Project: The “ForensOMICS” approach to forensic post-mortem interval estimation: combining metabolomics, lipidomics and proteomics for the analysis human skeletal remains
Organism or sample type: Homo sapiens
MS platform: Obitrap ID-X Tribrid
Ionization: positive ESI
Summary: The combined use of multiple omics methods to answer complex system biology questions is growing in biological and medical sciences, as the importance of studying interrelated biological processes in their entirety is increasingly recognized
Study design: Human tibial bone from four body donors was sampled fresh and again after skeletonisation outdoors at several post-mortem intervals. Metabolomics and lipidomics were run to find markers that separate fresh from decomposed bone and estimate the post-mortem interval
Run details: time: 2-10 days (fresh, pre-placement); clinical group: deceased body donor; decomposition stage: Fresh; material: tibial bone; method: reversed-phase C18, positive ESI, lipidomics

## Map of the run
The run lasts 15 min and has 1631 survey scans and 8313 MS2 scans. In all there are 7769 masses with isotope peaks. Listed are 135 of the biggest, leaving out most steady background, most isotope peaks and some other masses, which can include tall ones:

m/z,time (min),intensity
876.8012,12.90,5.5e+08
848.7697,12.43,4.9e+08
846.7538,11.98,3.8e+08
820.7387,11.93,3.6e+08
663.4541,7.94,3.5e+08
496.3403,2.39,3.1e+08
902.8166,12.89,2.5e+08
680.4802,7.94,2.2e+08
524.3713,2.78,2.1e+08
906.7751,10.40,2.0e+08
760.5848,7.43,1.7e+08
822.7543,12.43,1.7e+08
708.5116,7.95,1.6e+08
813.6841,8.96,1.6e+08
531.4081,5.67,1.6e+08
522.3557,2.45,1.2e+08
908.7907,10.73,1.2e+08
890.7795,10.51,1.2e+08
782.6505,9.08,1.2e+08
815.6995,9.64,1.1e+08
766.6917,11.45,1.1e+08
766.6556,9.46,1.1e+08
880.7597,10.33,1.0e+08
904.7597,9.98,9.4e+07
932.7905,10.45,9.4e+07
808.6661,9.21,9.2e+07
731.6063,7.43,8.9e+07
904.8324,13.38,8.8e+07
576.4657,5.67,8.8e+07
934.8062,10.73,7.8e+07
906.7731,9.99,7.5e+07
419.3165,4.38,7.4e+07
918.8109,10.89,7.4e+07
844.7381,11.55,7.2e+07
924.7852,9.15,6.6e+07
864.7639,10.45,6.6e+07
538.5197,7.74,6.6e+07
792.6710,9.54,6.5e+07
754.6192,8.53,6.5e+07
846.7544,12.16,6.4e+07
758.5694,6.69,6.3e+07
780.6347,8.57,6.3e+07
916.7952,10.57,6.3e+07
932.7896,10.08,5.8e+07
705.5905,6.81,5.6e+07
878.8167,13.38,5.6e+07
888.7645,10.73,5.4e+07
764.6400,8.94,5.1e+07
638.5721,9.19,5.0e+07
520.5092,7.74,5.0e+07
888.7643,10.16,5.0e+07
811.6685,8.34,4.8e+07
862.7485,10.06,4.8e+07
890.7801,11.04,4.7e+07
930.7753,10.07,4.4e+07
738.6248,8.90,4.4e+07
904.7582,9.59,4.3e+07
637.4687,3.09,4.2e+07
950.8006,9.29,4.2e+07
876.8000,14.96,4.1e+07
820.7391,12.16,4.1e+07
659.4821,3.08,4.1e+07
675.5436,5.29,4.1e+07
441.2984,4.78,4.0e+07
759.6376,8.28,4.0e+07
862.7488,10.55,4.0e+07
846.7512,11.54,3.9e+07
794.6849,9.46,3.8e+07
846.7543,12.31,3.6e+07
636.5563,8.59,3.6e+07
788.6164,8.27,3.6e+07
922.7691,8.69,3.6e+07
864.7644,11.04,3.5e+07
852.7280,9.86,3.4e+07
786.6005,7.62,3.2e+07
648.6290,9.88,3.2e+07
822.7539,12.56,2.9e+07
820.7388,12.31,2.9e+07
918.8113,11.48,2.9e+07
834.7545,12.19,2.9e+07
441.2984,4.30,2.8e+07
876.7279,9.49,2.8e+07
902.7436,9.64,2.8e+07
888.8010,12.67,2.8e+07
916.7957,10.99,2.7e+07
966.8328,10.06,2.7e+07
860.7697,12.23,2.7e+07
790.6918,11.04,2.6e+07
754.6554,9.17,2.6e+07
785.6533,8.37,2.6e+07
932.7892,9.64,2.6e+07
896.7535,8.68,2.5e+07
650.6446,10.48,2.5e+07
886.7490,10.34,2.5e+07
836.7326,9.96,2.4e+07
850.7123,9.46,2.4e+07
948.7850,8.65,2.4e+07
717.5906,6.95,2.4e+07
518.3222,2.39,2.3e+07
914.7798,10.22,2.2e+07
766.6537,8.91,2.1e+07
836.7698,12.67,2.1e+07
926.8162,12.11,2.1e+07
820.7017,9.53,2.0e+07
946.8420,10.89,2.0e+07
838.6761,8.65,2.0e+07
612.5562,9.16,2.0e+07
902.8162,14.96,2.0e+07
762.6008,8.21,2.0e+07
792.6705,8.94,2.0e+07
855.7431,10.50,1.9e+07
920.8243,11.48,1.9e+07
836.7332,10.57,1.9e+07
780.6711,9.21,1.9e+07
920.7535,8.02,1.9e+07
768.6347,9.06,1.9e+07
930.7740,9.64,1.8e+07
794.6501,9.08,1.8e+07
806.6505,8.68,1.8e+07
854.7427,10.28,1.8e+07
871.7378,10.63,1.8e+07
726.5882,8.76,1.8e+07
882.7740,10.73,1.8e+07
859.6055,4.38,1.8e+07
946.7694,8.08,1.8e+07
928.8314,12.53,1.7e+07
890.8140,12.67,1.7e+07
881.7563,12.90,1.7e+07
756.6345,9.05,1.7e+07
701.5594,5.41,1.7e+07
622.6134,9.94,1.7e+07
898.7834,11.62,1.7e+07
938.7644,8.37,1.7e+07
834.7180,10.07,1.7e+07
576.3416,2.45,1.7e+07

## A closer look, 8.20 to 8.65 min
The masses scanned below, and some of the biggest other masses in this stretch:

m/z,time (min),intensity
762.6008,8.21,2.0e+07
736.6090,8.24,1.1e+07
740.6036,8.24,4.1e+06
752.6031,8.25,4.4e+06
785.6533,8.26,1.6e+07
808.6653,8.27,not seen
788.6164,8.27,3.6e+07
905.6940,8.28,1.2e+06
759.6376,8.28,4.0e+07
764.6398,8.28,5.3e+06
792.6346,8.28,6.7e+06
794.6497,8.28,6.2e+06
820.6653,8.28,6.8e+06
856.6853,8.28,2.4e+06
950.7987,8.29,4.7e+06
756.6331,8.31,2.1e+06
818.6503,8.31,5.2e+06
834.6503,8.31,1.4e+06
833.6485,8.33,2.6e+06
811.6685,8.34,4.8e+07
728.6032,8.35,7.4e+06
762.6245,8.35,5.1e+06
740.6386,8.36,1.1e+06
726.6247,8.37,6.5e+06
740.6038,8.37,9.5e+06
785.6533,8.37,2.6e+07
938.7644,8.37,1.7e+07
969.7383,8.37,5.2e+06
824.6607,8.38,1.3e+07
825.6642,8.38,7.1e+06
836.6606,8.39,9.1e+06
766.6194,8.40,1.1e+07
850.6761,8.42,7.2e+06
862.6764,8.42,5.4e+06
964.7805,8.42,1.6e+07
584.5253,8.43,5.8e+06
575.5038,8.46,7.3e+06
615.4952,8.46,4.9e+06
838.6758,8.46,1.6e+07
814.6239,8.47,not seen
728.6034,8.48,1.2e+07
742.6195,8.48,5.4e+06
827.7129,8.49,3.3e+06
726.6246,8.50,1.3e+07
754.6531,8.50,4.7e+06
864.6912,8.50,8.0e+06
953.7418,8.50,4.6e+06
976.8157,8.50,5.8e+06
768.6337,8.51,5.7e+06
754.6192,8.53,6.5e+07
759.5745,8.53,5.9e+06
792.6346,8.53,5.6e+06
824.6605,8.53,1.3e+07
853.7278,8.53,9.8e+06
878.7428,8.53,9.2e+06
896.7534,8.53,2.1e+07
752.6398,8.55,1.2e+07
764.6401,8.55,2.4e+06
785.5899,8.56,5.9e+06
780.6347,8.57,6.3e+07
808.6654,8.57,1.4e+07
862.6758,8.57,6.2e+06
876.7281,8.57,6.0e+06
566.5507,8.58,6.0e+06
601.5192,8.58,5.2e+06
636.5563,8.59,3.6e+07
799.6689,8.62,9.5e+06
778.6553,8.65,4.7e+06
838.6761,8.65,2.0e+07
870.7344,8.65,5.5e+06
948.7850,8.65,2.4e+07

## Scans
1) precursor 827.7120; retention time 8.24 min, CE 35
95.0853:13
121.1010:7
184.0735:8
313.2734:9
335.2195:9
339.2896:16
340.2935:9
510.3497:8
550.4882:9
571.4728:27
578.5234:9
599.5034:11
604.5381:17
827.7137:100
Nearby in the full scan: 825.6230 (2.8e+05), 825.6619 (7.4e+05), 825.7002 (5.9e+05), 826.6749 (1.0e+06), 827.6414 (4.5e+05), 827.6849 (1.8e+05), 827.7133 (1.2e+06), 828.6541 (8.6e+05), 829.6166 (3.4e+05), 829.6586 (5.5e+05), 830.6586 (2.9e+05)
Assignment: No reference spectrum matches. Formula: undetermined. Small ions: 121.1010 C9H13+, 95.0853 C7H11+.

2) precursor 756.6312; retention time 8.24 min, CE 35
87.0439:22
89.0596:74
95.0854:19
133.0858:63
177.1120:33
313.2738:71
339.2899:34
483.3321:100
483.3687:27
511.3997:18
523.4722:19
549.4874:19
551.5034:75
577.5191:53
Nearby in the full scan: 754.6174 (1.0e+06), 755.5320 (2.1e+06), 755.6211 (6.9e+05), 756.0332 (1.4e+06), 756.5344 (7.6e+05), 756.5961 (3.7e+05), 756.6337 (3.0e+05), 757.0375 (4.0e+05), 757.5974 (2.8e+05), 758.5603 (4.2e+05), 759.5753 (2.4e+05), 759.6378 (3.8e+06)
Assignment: Best ion formula, uncertain: C44H86NO8+. This scan alone may not settle the call. Confidence 0.71. The spectrum may be mixed.
Peak formulas, by exact mass:
m/z 87.0439 C4H7O2+
m/z 95.0854 C7H11+
m/z 313.2738 C19H37O3+
m/z 339.2899 C21H39O3+
m/z 483.3687 C28H51O6+
m/z 511.3997 C30H55O6+
m/z 523.4722 C33H63O4+
m/z 549.4874 C35H65O4+
m/z 551.5034 C35H67O4+
m/z 577.5191 C37H69O4+ (loss of C7H17NO4)

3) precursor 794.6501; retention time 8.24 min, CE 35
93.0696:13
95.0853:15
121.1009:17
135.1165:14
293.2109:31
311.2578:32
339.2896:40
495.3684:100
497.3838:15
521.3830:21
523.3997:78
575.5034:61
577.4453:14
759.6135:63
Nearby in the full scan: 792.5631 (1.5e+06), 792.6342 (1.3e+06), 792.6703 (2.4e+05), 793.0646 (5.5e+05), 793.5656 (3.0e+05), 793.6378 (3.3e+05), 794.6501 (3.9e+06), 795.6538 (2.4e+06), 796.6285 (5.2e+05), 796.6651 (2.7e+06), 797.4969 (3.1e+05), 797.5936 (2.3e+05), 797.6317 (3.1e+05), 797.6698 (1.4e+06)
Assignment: Best ion formula, uncertain: C47H88NO8+.
Peak formulas, by exact mass:
m/z 93.0696 C7H9+
m/z 95.0853 C7H11+
m/z 121.1009 C9H13+
m/z 135.1165 C10H15+
m/z 293.2109 C18H29O3+
m/z 311.2578 C19H35O3+
m/z 339.2896 C21H39O3+
m/z 495.3684 C29H51O6+
m/z 497.3838 C29H53O6+
m/z 521.3830 C31H53O6+
m/z 523.3997 C31H55O6+
m/z 575.5034 C37H67O4+
m/z 577.4453 C35H61O6+
m/z 759.6135 C47H83O7+ (loss of H2O + NH3)

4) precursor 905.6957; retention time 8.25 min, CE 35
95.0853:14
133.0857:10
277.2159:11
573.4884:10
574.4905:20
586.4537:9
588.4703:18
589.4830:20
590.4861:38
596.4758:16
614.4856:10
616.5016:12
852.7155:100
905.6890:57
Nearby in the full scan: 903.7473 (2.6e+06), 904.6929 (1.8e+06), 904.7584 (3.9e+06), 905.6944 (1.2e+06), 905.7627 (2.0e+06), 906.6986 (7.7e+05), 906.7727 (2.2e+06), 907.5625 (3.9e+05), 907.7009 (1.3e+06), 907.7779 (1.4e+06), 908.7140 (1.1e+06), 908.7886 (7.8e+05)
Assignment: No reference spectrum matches. Formula: undetermined. Small ions: 95.0853 C7H11+. The spectrum may be mixed.

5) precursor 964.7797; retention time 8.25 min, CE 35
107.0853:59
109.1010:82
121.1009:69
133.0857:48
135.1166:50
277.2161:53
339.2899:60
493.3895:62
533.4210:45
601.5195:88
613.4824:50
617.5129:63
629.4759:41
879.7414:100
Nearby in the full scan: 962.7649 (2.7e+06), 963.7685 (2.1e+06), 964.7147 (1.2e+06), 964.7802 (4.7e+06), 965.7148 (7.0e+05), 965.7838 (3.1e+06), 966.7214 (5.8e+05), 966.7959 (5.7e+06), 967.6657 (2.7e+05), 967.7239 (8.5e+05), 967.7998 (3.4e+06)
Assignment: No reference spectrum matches. Formula: undetermined. Small ions: 135.1166 C10H15+, 121.1009 C9H13+, 109.1010 C8H13+, 107.0853 C8H11+.

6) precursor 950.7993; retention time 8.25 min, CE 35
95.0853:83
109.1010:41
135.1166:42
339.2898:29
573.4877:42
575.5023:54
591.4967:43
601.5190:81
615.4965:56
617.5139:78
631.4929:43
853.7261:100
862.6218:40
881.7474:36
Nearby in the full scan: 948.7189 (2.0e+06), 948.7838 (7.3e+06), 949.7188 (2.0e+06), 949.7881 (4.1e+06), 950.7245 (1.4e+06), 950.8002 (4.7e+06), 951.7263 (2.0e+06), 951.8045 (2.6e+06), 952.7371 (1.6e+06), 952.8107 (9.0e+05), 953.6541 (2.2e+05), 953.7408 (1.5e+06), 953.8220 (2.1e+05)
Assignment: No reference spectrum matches. Formula: undetermined. Small ions: 135.1166 C10H15+, 109.1010 C8H13+, 95.0853 C7H11+.

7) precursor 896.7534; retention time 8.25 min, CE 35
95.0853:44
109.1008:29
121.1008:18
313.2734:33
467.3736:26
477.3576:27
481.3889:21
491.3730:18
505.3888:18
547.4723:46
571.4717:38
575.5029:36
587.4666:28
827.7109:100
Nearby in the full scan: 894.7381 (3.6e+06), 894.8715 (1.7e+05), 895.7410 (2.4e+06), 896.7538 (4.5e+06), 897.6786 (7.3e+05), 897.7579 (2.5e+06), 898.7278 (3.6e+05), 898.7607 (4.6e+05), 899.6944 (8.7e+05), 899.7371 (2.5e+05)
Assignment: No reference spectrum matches. Formula: undetermined. Small ions: 121.1008 C9H13+, 109.1008 C8H13+, 95.0853 C7H11+.

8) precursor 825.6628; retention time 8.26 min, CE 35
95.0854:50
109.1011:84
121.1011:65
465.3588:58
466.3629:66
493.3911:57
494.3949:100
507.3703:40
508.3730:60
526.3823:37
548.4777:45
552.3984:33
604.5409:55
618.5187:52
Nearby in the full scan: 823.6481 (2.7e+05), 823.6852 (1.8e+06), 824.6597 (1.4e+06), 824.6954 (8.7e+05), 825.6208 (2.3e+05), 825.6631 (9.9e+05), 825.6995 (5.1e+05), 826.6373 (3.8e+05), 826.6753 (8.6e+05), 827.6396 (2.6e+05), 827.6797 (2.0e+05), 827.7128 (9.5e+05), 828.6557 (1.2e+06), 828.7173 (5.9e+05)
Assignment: Best ion formula, uncertain: C48H90NO9+. Confidence 0.89. Likely class: Glycerolipids. What was isolated is the M+1 isotope of that ion.

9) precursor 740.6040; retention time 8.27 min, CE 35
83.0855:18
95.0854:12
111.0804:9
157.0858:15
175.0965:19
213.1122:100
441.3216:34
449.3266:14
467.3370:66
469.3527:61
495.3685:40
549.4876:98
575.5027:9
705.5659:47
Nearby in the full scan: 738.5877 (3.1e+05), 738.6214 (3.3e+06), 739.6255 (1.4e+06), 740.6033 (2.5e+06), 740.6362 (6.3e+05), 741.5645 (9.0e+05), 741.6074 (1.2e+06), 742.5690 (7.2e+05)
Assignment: Best ion formula, uncertain: C43H82NO8+.
Peak formulas, by exact mass:
m/z 83.0855 C6H11+
m/z 95.0854 C7H11+
m/z 111.0804 C7H11O+
m/z 157.0858 C8H13O3+
m/z 175.0965 C8H15O4+
m/z 213.1122 C11H17O4+
m/z 441.3216 C25H45O6+
m/z 467.3370 C27H47O6+
m/z 469.3527 C27H49O6+
m/z 495.3685 C29H51O6+
m/z 549.4876 C35H65O4+ (loss of C8H17NO4)
m/z 575.5027 C37H67O4+ (loss of C6H15NO4)
m/z 705.5659 C43H77O7+ (loss of H2O + NH3)

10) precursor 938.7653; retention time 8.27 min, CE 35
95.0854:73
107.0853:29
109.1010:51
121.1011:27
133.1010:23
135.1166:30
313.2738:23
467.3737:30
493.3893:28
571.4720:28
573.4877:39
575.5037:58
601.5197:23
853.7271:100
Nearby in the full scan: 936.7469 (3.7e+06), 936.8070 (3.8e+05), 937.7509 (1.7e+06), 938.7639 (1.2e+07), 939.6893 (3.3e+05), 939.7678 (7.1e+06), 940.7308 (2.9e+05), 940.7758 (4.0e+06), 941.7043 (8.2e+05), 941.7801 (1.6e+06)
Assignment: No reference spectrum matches. Formula: undetermined. Small ions: 135.1166 C10H15+, 121.1011 C9H13+, 109.1010 C8H13+, 107.0853 C8H11+, 95.0854 C7H11+.

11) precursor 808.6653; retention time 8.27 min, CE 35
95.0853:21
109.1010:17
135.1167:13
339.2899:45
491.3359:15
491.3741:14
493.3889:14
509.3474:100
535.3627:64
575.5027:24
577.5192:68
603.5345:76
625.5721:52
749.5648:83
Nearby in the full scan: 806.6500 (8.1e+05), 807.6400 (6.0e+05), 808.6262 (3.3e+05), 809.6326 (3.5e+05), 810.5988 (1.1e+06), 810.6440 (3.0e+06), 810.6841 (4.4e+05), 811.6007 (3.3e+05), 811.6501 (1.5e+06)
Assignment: Best ion formula, uncertain: C48H90NO8+.
Peak formulas, by exact mass:
m/z 95.0853 C7H11+
m/z 109.1010 C8H13+
m/z 135.1167 C10H15+
m/z 339.2899 C21H39O3+
m/z 491.3741 C30H51O5+
m/z 493.3889 C30H53O5+
m/z 509.3474 C29H49O7+
m/z 575.5027 C37H67O4+
m/z 577.5192 C37H69O4+
m/z 603.5345 C39H71O4+

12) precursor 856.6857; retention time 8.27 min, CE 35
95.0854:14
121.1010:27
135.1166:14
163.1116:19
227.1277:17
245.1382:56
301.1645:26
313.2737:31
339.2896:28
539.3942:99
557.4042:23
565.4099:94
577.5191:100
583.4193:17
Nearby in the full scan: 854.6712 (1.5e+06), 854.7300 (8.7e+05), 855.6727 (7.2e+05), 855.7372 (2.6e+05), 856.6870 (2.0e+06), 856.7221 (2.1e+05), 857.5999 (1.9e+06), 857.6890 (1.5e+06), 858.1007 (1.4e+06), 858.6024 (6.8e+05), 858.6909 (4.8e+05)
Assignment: Best ion formula, uncertain: C49H94NO10+.
Peak formulas, by exact mass:
m/z 95.0854 C7H11+
m/z 121.1010 C9H13+
m/z 135.1166 C10H15+
m/z 163.1116 C11H15O+
m/z 227.1277 C12H19O4+
m/z 245.1382 C12H21O5+
m/z 301.1645 C15H25O6+
m/z 313.2737 C19H37O3+
m/z 339.2896 C21H39O3+
m/z 539.3942 C31H55O7+
m/z 557.4042 C31H57O8+
m/z 577.5191 C37H69O4+
m/z 583.4193 C33H59O8+

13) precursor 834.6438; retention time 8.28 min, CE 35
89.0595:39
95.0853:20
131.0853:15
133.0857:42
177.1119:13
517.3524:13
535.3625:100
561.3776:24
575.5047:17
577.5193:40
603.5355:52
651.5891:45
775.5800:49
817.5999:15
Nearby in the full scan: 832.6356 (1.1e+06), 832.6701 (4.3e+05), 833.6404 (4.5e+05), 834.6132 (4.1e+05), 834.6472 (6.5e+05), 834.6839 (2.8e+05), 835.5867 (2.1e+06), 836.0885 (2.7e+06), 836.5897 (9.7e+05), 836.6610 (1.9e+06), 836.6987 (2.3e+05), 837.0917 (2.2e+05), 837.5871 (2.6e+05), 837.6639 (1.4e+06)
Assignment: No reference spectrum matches. Formula: undetermined. Small ions: 131.0853 C10H11+, 95.0853 C7H11+, 89.0595 C4H9O2+. The spectrum may be mixed.

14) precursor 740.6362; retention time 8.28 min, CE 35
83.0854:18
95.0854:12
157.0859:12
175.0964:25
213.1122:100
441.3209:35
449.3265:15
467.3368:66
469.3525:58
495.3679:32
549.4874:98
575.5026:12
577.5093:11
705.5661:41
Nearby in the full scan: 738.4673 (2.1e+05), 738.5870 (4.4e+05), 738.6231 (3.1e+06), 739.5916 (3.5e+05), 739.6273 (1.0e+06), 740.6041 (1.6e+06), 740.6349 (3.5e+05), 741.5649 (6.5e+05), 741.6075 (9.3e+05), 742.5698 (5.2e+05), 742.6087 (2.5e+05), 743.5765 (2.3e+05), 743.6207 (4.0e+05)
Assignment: Best ion formula, uncertain: C44H86NO7+. This scan alone may not settle the call. Confidence 0.90. The spectrum may be mixed.
Peak formulas, by exact mass:
m/z 83.0854 C6H11+
m/z 95.0854 C7H11+
m/z 157.0859 C8H13O3+
m/z 175.0964 C8H15O4+
m/z 213.1122 C11H17O4+
m/z 441.3209 C25H45O6+
m/z 469.3525 C27H49O6+
m/z 549.4874 C35H65O4+ (loss of C9H21NO3)

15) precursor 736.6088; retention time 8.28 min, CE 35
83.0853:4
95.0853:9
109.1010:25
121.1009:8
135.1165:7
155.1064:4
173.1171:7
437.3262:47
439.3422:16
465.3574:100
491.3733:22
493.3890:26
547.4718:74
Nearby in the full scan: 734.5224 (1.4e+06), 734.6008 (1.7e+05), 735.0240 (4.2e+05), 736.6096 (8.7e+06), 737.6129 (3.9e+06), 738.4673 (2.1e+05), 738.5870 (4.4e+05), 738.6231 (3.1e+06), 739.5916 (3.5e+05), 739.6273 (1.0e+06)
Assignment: Likely formula C44H78O7 ([M+NH4]+, ion C44H82NO7+). Confidence 0.85.
Peak formulas, by exact mass:
m/z 83.0853 C6H11+
m/z 95.0853 C7H11+
m/z 109.1010 C8H13+
m/z 121.1009 C9H13+
m/z 135.1165 C10H15+
m/z 155.1064 C9H15O2+
m/z 173.1171 C9H17O3+
m/z 437.3262 C26H45O5+
m/z 439.3422 C26H47O5+
m/z 465.3574 C28H49O5+
m/z 491.3733 C30H51O5+
m/z 493.3890 C30H53O5+
m/z 547.4718 C35H63O4+ (loss of C9H19NO3)

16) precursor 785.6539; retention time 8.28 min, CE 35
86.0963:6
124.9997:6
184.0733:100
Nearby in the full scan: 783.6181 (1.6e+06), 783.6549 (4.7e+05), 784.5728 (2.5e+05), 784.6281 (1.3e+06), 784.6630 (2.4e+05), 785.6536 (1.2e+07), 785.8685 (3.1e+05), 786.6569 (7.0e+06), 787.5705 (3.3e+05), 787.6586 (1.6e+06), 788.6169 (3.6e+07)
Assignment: Lipid SM 40:2;O2 (C45H89N2O6P, [M+H]+); chains and positions are not fixed. Confidence 0.97.
Peak formulas, by exact mass:
m/z 86.0963 C5H12N+
m/z 124.9997 C2H6O4P+
m/z 184.0733 C5H15NO4P+

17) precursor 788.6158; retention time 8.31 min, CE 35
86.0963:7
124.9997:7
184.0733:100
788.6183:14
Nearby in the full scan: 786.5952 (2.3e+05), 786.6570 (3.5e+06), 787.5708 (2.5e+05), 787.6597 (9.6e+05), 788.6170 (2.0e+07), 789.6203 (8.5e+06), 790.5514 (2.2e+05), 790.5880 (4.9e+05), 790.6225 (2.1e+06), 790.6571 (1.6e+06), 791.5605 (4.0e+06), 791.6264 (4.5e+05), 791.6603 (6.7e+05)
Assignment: Lipid PC 36:1 (C44H86NO8P, [M+H]+); chains and positions are not fixed. Confidence 0.96.
Peak formulas, by exact mass:
m/z 86.0963 C5H12N+
m/z 124.9997 C2H6O4P+
m/z 184.0733 C5H15NO4P+
m/z 788.6183 C44H87NO8P+ (precursor)

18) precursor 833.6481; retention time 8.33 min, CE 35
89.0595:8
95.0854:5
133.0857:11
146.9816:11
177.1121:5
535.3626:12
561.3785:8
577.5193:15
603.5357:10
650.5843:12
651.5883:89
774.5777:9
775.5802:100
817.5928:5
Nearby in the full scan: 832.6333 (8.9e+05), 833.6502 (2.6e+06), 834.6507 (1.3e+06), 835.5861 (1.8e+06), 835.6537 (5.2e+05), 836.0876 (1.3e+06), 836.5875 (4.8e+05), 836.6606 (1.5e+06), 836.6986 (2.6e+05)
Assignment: Likely formula C47H91N2O6P ([M+Na]+, ion C47H91N2NaO6P+). Confidence 0.97. Likely class: Sphingolipids.
Peak formulas, by exact mass:
m/z 95.0854 C7H11+
m/z 146.9816 C2H5NaO4P+
m/z 535.3626 C28H53N2NaO4P+
m/z 561.3785 C30H55N2NaO4P+
m/z 774.5777 C44H82NNaO6P+ (loss of C3H9N)
m/z 775.5802 C44H83NNaO6P+•

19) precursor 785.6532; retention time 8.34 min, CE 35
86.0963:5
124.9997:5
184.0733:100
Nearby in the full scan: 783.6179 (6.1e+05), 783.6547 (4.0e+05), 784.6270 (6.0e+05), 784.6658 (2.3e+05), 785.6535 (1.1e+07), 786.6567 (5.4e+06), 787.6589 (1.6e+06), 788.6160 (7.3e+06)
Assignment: Lipid SM 40:2;O2 (C45H89N2O6P, [M+H]+); chains and positions are not fixed. Confidence 0.97.
Peak formulas, by exact mass:
m/z 86.0963 C5H12N+
m/z 124.9997 C2H6O4P+
m/z 184.0733 C5H15NO4P+

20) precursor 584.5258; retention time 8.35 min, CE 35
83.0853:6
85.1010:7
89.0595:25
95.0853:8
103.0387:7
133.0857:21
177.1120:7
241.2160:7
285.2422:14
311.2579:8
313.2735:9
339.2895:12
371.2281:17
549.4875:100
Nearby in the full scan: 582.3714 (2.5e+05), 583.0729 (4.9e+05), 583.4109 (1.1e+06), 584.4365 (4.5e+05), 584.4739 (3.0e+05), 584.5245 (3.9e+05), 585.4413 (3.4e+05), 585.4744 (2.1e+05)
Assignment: Likely formula C35H66O5 ([M+NH4]+, ion C35H70NO5+). Confidence 0.99. Likely class: Glycerolipids.
Peak formulas, by exact mass:
m/z 83.0853 C6H11+
m/z 85.1010 C6H13+
m/z 95.0853 C7H11+
m/z 103.0387 C4H7O3+
m/z 241.2160 C15H29O2+
m/z 285.2422 C17H33O3+
m/z 311.2579 C19H35O3+
m/z 313.2735 C19H37O3+
m/z 339.2895 C21H39O3+
m/z 549.4875 C35H65O4+ (loss of H2O + NH3)

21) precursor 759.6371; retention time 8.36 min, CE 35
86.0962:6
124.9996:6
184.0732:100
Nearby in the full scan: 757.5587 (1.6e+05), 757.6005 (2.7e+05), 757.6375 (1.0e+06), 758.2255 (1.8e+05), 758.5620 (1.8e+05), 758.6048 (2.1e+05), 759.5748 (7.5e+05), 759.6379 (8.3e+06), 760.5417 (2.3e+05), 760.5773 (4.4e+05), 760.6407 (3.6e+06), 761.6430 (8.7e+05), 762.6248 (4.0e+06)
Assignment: Likely formula C43H87N2O6P ([M+H]+, ion C43H88N2O6P+). Confidence 0.97.
Peak formulas, by exact mass:
m/z 86.0962 C5H12N+
m/z 124.9996 C2H6O4P+
m/z 184.0732 C5H15NO4P+

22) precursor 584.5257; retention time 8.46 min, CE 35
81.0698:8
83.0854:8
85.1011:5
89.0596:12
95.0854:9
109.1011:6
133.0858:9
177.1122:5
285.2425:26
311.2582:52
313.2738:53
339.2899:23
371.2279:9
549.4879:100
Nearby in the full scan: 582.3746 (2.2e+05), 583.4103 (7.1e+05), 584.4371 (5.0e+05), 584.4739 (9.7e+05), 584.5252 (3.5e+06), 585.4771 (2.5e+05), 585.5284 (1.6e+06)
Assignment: diacylglycerol; DG 32:1; C35H66O5; [M+NH4]+.
Peak formulas, by exact mass:
m/z 81.0698 C6H9+
m/z 83.0854 C6H11+
m/z 85.1011 C6H13+
m/z 95.0854 C7H11+
m/z 109.1011 C8H13+
m/z 285.2425 C17H33O3+
m/z 311.2582 C19H35O3+
m/z 313.2738 C19H37O3+
m/z 339.2899 C21H39O3+
m/z 549.4879 C35H65O4+ (loss of H2O + NH3)

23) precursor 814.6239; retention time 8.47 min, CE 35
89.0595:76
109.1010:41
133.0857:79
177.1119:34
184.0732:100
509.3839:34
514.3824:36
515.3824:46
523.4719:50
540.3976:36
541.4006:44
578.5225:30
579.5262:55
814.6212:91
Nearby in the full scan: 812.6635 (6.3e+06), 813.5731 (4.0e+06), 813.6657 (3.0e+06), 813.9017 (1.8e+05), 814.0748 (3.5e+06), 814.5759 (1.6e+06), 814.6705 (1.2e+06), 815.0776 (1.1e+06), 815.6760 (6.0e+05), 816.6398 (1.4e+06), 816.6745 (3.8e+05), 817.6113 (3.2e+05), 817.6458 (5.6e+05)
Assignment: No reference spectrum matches. Formula: undetermined. Small ions: 109.1010 C8H13+, 89.0595 C4H9O2+.

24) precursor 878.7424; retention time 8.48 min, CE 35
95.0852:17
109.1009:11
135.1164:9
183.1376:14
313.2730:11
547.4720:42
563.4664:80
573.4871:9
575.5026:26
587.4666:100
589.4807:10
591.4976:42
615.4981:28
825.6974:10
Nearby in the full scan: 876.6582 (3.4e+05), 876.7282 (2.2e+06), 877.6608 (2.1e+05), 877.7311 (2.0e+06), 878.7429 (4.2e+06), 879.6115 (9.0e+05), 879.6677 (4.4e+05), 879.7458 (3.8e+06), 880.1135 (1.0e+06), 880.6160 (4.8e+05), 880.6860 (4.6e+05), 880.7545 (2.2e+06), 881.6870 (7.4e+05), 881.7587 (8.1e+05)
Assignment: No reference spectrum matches. Formula: undetermined. Small ions: 135.1164 C10H15+, 109.1009 C8H13+, 95.0852 C7H11+.

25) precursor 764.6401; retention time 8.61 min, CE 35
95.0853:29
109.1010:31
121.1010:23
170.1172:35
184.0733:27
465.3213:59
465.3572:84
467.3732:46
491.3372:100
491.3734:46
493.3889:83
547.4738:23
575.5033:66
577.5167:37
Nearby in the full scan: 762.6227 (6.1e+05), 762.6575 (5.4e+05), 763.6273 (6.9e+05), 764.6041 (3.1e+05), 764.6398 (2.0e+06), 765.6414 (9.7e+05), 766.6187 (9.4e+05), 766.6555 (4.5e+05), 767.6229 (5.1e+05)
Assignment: Likely formula C46H85NO7 ([M+H]+, ion C46H86NO7+). This scan alone may not settle the call. Confidence 0.77.
Candidates for C46H85NO7 [M+H]+, with the chance of each:
CCCCCCCCC=CCCCCCCCC(=O)OC(COC(=O)CCCCCCCCCCCCCCC)COC(=O)CCCCCCCC(N)=O (in silico) (6%)
CCCCCCCCC=CCCCCCCCC(=O)OCC(COC(=O)CCCCCCCCCCCCCCC)OC(=O)CCCCCCCC(N)=O (in silico) (4%)
CCCCCCCCC=CCCCCCCCC(=O)OCC(COC(=O)CCCCCCCC(N)=O)OC(=O)CCCCCCCCCCCCCCC (in silico) (3%)
other (87%)
Peak formulas, by exact mass:
m/z 95.0853 C7H11+
m/z 109.1010 C8H13+
m/z 121.1010 C9H13+
m/z 170.1172 C9H16NO2+
m/z 465.3213 C27H45O6+
m/z 465.3572 C28H49O5+
m/z 467.3732 C28H51O5+
m/z 491.3734 C30H51O5+
m/z 493.3889 C30H53O5+
m/z 547.4738 C35H63O4+
m/z 575.5033 C37H67O4+ (loss of C9H19NO3)
m/z 577.5167 C37H69O4+ (loss of C9H17NO3)

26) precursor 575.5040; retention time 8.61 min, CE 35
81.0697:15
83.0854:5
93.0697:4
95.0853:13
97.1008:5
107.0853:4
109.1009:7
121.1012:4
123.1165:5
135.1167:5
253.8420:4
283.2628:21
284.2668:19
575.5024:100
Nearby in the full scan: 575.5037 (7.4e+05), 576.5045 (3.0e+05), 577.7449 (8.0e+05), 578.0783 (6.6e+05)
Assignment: Best ion formula, uncertain: C37H67O4+. This scan alone may not settle the call. Confidence 0.74.
Peak formulas, by exact mass:
m/z 81.0697 C6H9+
m/z 83.0854 C6H11+
m/z 93.0697 C7H9+
m/z 95.0853 C7H11+
m/z 97.1008 C7H13+
m/z 107.0853 C8H11+
m/z 109.1009 C8H13+
m/z 121.1012 C9H13+
m/z 123.1165 C9H15+
m/z 135.1167 C10H15+
m/z 283.2628 C18H35O2+
m/z 575.5024 C37H67O4+ (precursor)

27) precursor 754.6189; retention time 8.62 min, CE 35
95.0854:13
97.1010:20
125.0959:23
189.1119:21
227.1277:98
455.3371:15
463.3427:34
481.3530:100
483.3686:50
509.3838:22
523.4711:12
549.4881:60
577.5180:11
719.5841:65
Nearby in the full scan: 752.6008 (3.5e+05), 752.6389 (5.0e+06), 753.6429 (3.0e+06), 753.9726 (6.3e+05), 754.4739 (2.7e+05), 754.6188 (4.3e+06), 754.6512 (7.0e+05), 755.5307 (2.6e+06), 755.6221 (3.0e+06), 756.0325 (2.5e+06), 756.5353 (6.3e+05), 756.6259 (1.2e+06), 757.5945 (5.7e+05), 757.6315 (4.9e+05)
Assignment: Best ion formula, uncertain: C44H84NO8+.
Peak formulas, by exact mass:
m/z 95.0854 C7H11+
m/z 97.1010 C7H13+
m/z 125.0959 C8H13O+
m/z 189.1119 C9H17O4+
m/z 227.1277 C12H19O4+
m/z 455.3371 C26H47O6+
m/z 481.3530 C28H49O6+
m/z 483.3686 C28H51O6+
m/z 509.3838 C30H53O6+
m/z 523.4711 C33H63O4+
m/z 549.4881 C35H65O4+
m/z 577.5180 C37H69O4+ (loss of C7H15NO4)
m/z 719.5841 C44H79O7+ (loss of H2O + NH3)

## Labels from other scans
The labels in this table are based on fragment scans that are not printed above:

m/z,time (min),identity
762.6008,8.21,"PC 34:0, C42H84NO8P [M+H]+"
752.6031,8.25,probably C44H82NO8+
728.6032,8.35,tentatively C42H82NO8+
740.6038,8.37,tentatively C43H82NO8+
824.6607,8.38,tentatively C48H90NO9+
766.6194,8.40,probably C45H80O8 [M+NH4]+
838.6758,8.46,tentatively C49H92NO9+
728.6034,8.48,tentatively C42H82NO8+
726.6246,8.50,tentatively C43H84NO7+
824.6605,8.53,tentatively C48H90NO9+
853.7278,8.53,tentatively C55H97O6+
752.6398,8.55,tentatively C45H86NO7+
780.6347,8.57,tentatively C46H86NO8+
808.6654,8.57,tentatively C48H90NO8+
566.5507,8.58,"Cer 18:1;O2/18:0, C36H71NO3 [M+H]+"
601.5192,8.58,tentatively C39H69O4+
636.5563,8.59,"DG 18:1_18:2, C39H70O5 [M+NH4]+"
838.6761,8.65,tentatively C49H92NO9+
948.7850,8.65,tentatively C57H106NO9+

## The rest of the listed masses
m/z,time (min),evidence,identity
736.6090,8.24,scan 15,probably C44H78O7 [M+NH4]+
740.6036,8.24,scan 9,tentatively C43H82NO8+
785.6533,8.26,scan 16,"SM 40:2;O2, C45H89N2O6P [M+H]+"
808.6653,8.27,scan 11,"tentatively C48H90NO8+ (not in the survey scan, so doubtful)"
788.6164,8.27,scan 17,"PC 36:1, C44H86NO8P [M+H]+"
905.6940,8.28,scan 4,unassigned
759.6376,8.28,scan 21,probably C43H87N2O6P [M+H]+
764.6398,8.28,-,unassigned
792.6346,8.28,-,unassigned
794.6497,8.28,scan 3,tentatively C47H88NO8+
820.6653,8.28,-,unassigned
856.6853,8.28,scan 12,tentatively C49H94NO10+
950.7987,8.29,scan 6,unassigned
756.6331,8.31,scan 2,tentatively C44H86NO8+ (the spectrum may be mixed)
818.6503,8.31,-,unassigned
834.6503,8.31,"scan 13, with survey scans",probably an isotope peak of 833.6485
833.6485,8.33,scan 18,probably C47H91N2O6P [M+Na]+
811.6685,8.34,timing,probably [M+H]+ of the molecule that gives 833.6485 (C47H91N2O6P)
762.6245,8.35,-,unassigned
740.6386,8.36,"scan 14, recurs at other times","tentatively C44H86NO7+ (the spectrum may be mixed) (perhaps background, or a peak's tail)"
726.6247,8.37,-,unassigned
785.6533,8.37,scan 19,"SM 40:2;O2, C45H89N2O6P [M+H]+"
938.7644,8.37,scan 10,unassigned
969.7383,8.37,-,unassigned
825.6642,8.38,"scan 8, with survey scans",probably an isotope peak of 824.6607
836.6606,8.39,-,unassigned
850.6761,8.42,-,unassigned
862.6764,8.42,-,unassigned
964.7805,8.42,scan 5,unassigned
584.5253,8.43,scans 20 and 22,"DG 32:1, C35H66O5 [M+NH4]+"
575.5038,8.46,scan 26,tentatively C37H67O4+
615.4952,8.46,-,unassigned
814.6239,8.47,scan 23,unassigned
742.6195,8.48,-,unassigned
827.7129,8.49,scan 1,unassigned
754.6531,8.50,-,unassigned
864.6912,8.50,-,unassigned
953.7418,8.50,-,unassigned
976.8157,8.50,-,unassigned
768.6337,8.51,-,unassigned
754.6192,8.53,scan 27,tentatively C44H84NO8+
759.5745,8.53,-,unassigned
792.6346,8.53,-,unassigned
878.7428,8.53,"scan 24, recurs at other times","unassigned (perhaps background, or a peak's tail)"
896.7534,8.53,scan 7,unassigned
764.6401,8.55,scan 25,probably C46H85NO7 [M+H]+
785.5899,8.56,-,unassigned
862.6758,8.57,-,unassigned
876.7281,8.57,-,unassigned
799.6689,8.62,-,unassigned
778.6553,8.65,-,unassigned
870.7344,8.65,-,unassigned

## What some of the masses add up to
- At 8.33 min, 2 masses probably come from one molecule, C47H91N2O6P: 833.6485 [M+Na]+ and 811.6685 [M+H]+.